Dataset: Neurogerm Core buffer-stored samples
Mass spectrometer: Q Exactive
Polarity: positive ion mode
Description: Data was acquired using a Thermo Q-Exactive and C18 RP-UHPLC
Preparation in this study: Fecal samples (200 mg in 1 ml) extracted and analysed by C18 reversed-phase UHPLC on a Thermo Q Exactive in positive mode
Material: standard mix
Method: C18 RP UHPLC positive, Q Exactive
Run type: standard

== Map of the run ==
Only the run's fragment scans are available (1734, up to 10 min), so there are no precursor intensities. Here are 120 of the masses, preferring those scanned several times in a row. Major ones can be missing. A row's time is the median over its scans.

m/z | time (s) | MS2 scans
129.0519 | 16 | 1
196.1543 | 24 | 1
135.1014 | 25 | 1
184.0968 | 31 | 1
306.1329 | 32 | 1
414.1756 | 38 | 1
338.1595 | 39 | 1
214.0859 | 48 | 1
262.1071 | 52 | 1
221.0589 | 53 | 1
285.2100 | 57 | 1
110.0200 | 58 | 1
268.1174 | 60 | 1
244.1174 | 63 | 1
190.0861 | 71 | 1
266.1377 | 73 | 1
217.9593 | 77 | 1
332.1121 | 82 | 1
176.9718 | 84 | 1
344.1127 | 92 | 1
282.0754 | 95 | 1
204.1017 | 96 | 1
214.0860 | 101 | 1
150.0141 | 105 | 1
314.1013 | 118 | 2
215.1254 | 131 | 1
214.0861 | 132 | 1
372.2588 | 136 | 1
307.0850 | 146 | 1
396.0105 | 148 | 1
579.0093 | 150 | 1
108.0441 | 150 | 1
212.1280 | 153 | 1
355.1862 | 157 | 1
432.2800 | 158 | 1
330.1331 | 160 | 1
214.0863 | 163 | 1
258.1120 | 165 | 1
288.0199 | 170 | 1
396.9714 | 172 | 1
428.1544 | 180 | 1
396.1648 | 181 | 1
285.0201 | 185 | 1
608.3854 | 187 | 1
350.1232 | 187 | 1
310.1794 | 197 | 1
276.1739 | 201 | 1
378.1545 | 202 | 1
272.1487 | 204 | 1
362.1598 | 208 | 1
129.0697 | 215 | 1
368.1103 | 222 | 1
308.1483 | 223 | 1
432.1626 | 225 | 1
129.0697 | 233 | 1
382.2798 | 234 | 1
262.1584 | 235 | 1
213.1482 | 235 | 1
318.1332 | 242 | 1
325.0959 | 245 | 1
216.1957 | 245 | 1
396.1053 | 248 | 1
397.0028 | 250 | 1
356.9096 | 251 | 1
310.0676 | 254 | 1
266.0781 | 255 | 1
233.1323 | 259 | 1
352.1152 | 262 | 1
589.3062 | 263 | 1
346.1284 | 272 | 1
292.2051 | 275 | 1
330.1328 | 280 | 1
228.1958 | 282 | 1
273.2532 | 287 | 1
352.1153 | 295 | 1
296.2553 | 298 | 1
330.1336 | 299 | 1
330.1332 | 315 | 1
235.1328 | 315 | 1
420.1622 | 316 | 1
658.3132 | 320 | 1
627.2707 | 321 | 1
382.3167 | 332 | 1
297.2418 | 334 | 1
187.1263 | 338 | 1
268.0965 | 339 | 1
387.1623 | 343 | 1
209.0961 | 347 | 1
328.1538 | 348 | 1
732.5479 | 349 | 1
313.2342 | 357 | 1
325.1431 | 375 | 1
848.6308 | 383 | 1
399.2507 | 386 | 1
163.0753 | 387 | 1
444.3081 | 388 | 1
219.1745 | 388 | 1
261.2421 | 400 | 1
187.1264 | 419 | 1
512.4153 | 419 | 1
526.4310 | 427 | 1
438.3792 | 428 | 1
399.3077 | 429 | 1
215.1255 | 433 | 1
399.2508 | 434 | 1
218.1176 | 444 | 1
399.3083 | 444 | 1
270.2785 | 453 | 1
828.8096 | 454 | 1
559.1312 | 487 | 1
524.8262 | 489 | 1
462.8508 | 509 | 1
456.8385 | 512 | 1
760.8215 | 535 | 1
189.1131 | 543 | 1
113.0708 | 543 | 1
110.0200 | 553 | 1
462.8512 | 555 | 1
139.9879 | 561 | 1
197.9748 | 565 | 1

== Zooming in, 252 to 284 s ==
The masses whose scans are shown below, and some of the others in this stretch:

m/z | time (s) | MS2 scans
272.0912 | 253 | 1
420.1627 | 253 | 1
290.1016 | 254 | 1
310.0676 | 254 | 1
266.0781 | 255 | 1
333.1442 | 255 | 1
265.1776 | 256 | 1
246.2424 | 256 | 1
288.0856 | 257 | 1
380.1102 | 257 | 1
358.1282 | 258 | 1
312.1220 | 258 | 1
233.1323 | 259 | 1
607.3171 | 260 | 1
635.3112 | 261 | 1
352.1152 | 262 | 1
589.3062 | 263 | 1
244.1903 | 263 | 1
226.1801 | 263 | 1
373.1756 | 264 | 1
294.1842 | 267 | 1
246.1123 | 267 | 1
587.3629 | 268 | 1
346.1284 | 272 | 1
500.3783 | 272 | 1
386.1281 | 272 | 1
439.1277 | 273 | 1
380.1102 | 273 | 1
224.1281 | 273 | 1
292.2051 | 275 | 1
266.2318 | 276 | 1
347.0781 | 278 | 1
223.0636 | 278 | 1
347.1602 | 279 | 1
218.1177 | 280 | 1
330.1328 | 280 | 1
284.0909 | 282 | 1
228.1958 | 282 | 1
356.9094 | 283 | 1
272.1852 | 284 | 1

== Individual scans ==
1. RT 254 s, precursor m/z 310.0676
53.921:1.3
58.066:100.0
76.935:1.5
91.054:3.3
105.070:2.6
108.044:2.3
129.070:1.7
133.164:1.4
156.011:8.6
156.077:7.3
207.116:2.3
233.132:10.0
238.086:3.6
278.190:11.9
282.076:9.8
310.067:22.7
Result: Small ions: 58.066 C3H8N+. Tentative formulas, best first: C15H11F3NO3+, score 0.21; C15H13NNaO5+, score 0.14.

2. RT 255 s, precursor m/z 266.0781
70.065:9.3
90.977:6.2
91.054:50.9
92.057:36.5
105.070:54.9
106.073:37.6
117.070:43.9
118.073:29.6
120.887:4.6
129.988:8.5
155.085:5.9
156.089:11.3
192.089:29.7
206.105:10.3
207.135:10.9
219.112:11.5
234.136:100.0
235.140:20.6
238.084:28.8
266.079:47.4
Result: Precursor loses CO to 238.084. Small ions: 155.085 C12H11+, 117.070 C9H9+, 105.070 C8H9+, 91.054 C7H7+, 70.065 C4H8N+.

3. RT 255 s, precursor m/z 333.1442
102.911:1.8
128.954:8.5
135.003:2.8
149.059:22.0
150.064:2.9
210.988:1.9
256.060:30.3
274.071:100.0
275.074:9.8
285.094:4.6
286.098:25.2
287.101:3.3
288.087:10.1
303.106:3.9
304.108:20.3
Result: Precursor loses C2H7N to 288.087, C3H9N to 274.071. Tentative formulas, best first: C17H21N2O5+, score 0.65. If right, neutral C17H20N2O5, [M+H]+.

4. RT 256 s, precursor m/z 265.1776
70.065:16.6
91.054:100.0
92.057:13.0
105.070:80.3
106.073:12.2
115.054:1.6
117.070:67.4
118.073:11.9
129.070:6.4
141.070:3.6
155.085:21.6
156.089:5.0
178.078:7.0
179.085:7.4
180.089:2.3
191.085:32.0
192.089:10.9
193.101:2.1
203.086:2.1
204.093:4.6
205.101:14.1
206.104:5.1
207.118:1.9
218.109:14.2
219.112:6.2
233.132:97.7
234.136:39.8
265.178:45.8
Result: Ion formula probably C19H22N+. What was isolated is the M+1 isotope of that ion.

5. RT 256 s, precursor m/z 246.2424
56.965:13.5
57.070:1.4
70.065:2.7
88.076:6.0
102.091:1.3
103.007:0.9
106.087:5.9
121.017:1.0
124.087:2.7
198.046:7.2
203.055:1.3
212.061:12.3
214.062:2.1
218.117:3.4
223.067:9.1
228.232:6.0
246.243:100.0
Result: Precursor loses H2O to 228.232. The ion is C14H32NO2+.

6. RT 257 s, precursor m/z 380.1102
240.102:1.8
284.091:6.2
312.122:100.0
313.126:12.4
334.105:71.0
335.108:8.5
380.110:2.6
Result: Precursor loses CH2O2 to 334.105. Likely formula C19H19NO6 ([M+Na]+, ion C19H19NNaO6+). This ion alone may not settle the call.

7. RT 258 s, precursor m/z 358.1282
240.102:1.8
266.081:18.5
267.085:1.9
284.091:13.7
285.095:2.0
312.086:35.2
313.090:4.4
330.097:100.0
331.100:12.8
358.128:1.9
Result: Appears at about the same time as scan 6, and the two masses fit one molecule, C19H19NO6, as [M+Na]+ there and [M+H]+ here. So this ion is probably C19H20NO6+.
Possible structures for C19H19NO6 [M+H]+ (probability): CCOC(=O)c1cn2c(cc1=O)-c1cc3c(cc1CC2)OCC(O)CO3 (10%); none of these (90%)

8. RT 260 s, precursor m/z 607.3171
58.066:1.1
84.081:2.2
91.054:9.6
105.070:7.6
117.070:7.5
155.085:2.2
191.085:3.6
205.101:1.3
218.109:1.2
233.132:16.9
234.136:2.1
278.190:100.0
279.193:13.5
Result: Small ions: 117.070 C9H9+, 105.070 C8H9+, 91.054 C7H7+.

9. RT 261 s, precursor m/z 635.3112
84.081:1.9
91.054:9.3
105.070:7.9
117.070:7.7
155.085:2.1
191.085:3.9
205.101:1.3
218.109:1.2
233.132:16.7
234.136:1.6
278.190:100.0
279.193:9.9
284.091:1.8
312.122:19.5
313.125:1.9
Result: Small ions: 117.070 C9H9+, 105.070 C8H9+, 91.054 C7H7+.

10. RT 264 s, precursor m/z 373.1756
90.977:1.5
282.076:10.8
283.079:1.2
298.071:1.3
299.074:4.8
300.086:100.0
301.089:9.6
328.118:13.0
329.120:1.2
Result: Precursor loses C2H7N to 328.118. Tentative formulas, best first: C20H25N2O5+, score 0.34.

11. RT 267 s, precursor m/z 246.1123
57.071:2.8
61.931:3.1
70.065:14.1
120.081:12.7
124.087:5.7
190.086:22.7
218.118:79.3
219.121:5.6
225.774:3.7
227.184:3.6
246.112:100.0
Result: Precursor loses CO to 218.118. Ion formula probably C14H16NO3+.

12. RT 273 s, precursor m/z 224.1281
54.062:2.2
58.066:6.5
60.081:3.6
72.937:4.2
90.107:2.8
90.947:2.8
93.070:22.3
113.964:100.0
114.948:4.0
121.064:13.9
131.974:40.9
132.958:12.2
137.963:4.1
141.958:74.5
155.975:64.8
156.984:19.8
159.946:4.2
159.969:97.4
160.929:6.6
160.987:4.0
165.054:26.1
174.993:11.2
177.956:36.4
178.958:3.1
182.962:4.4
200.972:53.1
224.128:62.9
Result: Precursor loses C3H9N to 165.054. Ion formula probably C12H18NO3+. This spectrum alone may not be enough to confirm it. Some main peaks are unassigned, so the spectrum may be mixed.

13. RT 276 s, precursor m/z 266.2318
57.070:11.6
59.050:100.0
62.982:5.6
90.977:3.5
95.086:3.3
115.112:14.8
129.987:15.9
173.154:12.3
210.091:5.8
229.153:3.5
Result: Tentatively Tri(propylene glycol) butyl ether, CCCCOCC(C)OCC(C)OCC(C)O or a related isomer (C13H28O4, [M+NH4]+). Likely class: Organooxygen compounds.
Possible structures for C13H28O4 [M+NH4]+ (probability): Tri(propylene glycol) butyl ether, CCCCOCC(C)OCC(C)OCC(C)O (36%); 3-[3-(3-butoxypropoxy)propoxy]propan-1-ol, CCCCOCCCOCCCOCCCO (14%); none of these (50%)

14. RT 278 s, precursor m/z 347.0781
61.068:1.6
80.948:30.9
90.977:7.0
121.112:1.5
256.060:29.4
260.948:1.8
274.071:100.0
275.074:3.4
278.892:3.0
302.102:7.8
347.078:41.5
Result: The ion is C13H16N4NaO4S+. This ion alone may not settle the call.

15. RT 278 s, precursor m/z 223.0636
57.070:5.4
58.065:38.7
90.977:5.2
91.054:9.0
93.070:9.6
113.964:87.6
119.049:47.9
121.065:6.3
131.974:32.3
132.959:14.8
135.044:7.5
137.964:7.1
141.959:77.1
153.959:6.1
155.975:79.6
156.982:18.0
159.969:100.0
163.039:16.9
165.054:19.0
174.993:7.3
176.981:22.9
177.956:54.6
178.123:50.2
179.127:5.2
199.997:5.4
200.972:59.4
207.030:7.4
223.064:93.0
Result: Small ions: 93.070 C7H9+, 91.054 C7H7+, 58.065 C3H8N+, 57.070 C4H9+.

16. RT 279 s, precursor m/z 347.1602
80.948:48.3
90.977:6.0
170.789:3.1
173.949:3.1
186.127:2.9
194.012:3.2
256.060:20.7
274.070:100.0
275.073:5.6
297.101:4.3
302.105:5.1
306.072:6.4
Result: Ion formula probably C18H23N2O5+. This ion alone may not settle the call.

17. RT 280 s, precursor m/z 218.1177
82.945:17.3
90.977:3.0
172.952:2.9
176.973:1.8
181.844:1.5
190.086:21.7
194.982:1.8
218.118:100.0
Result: Precursor loses C2H4 to 190.086. Likely formula C13H15NO2 ([M+H]+, ion C13H16NO2+).

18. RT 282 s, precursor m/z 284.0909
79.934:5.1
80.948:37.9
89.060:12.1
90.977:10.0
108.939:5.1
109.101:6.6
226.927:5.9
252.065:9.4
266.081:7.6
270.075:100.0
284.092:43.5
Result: Likely formula C16H13NO4 ([M+H]+, ion C16H14NO4+).

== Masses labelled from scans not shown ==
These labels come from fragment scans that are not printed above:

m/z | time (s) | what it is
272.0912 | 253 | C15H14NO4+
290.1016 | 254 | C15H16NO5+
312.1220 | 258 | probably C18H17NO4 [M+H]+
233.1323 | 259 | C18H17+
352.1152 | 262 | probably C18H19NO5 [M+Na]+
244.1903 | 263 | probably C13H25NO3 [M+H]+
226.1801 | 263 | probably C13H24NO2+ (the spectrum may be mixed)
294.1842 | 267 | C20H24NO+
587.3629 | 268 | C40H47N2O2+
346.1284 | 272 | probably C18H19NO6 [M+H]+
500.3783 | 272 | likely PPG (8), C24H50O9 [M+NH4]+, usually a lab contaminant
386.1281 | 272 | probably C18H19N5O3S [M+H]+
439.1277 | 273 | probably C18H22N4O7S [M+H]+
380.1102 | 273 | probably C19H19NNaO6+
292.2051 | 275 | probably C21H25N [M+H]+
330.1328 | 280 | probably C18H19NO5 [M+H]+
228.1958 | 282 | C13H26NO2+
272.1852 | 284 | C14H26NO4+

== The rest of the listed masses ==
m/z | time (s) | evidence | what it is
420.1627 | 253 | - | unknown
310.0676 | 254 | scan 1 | unknown
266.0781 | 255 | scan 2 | unknown
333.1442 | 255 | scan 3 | unknown
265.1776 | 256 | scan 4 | perhaps an isotope peak of C19H22N+
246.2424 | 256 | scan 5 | probably C14H32NO2+
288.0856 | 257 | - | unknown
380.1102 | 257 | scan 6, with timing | probably [M+Na]+ of the molecule that gives 358.1282 (C19H19NO6)
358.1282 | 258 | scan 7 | probably C19H19NO6 [M+H]+
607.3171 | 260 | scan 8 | unknown
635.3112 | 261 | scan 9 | unknown
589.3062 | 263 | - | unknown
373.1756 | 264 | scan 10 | unknown
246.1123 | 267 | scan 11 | tentatively C14H16NO3+
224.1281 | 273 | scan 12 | tentatively C12H18NO3+ (the spectrum may be mixed)
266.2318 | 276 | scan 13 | tentatively Tri(propylene glycol) butyl ether or an isomer, C13H28O4 [M+NH4]+, usually a lab contaminant
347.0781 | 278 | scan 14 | probably C13H16N4NaO4S+
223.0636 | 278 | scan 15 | unknown
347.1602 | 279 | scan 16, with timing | probably [M+NH4]+ of the molecule that gives 330.1328 (C18H19NO5)
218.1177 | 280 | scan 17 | probably C13H15NO2 [M+H]+
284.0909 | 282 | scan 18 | probably C16H13NO4 [M+H]+
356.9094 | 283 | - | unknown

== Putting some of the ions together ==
- At 258 s, 2 masses probably come from one molecule, C19H19NO6: 358.1282 [M+H]+ and 380.1102 [M+Na]+.
- At 280 s, 2 masses probably come from one molecule, C18H19NO5: 330.1328 [M+H]+ and 347.1602 [M+NH4]+.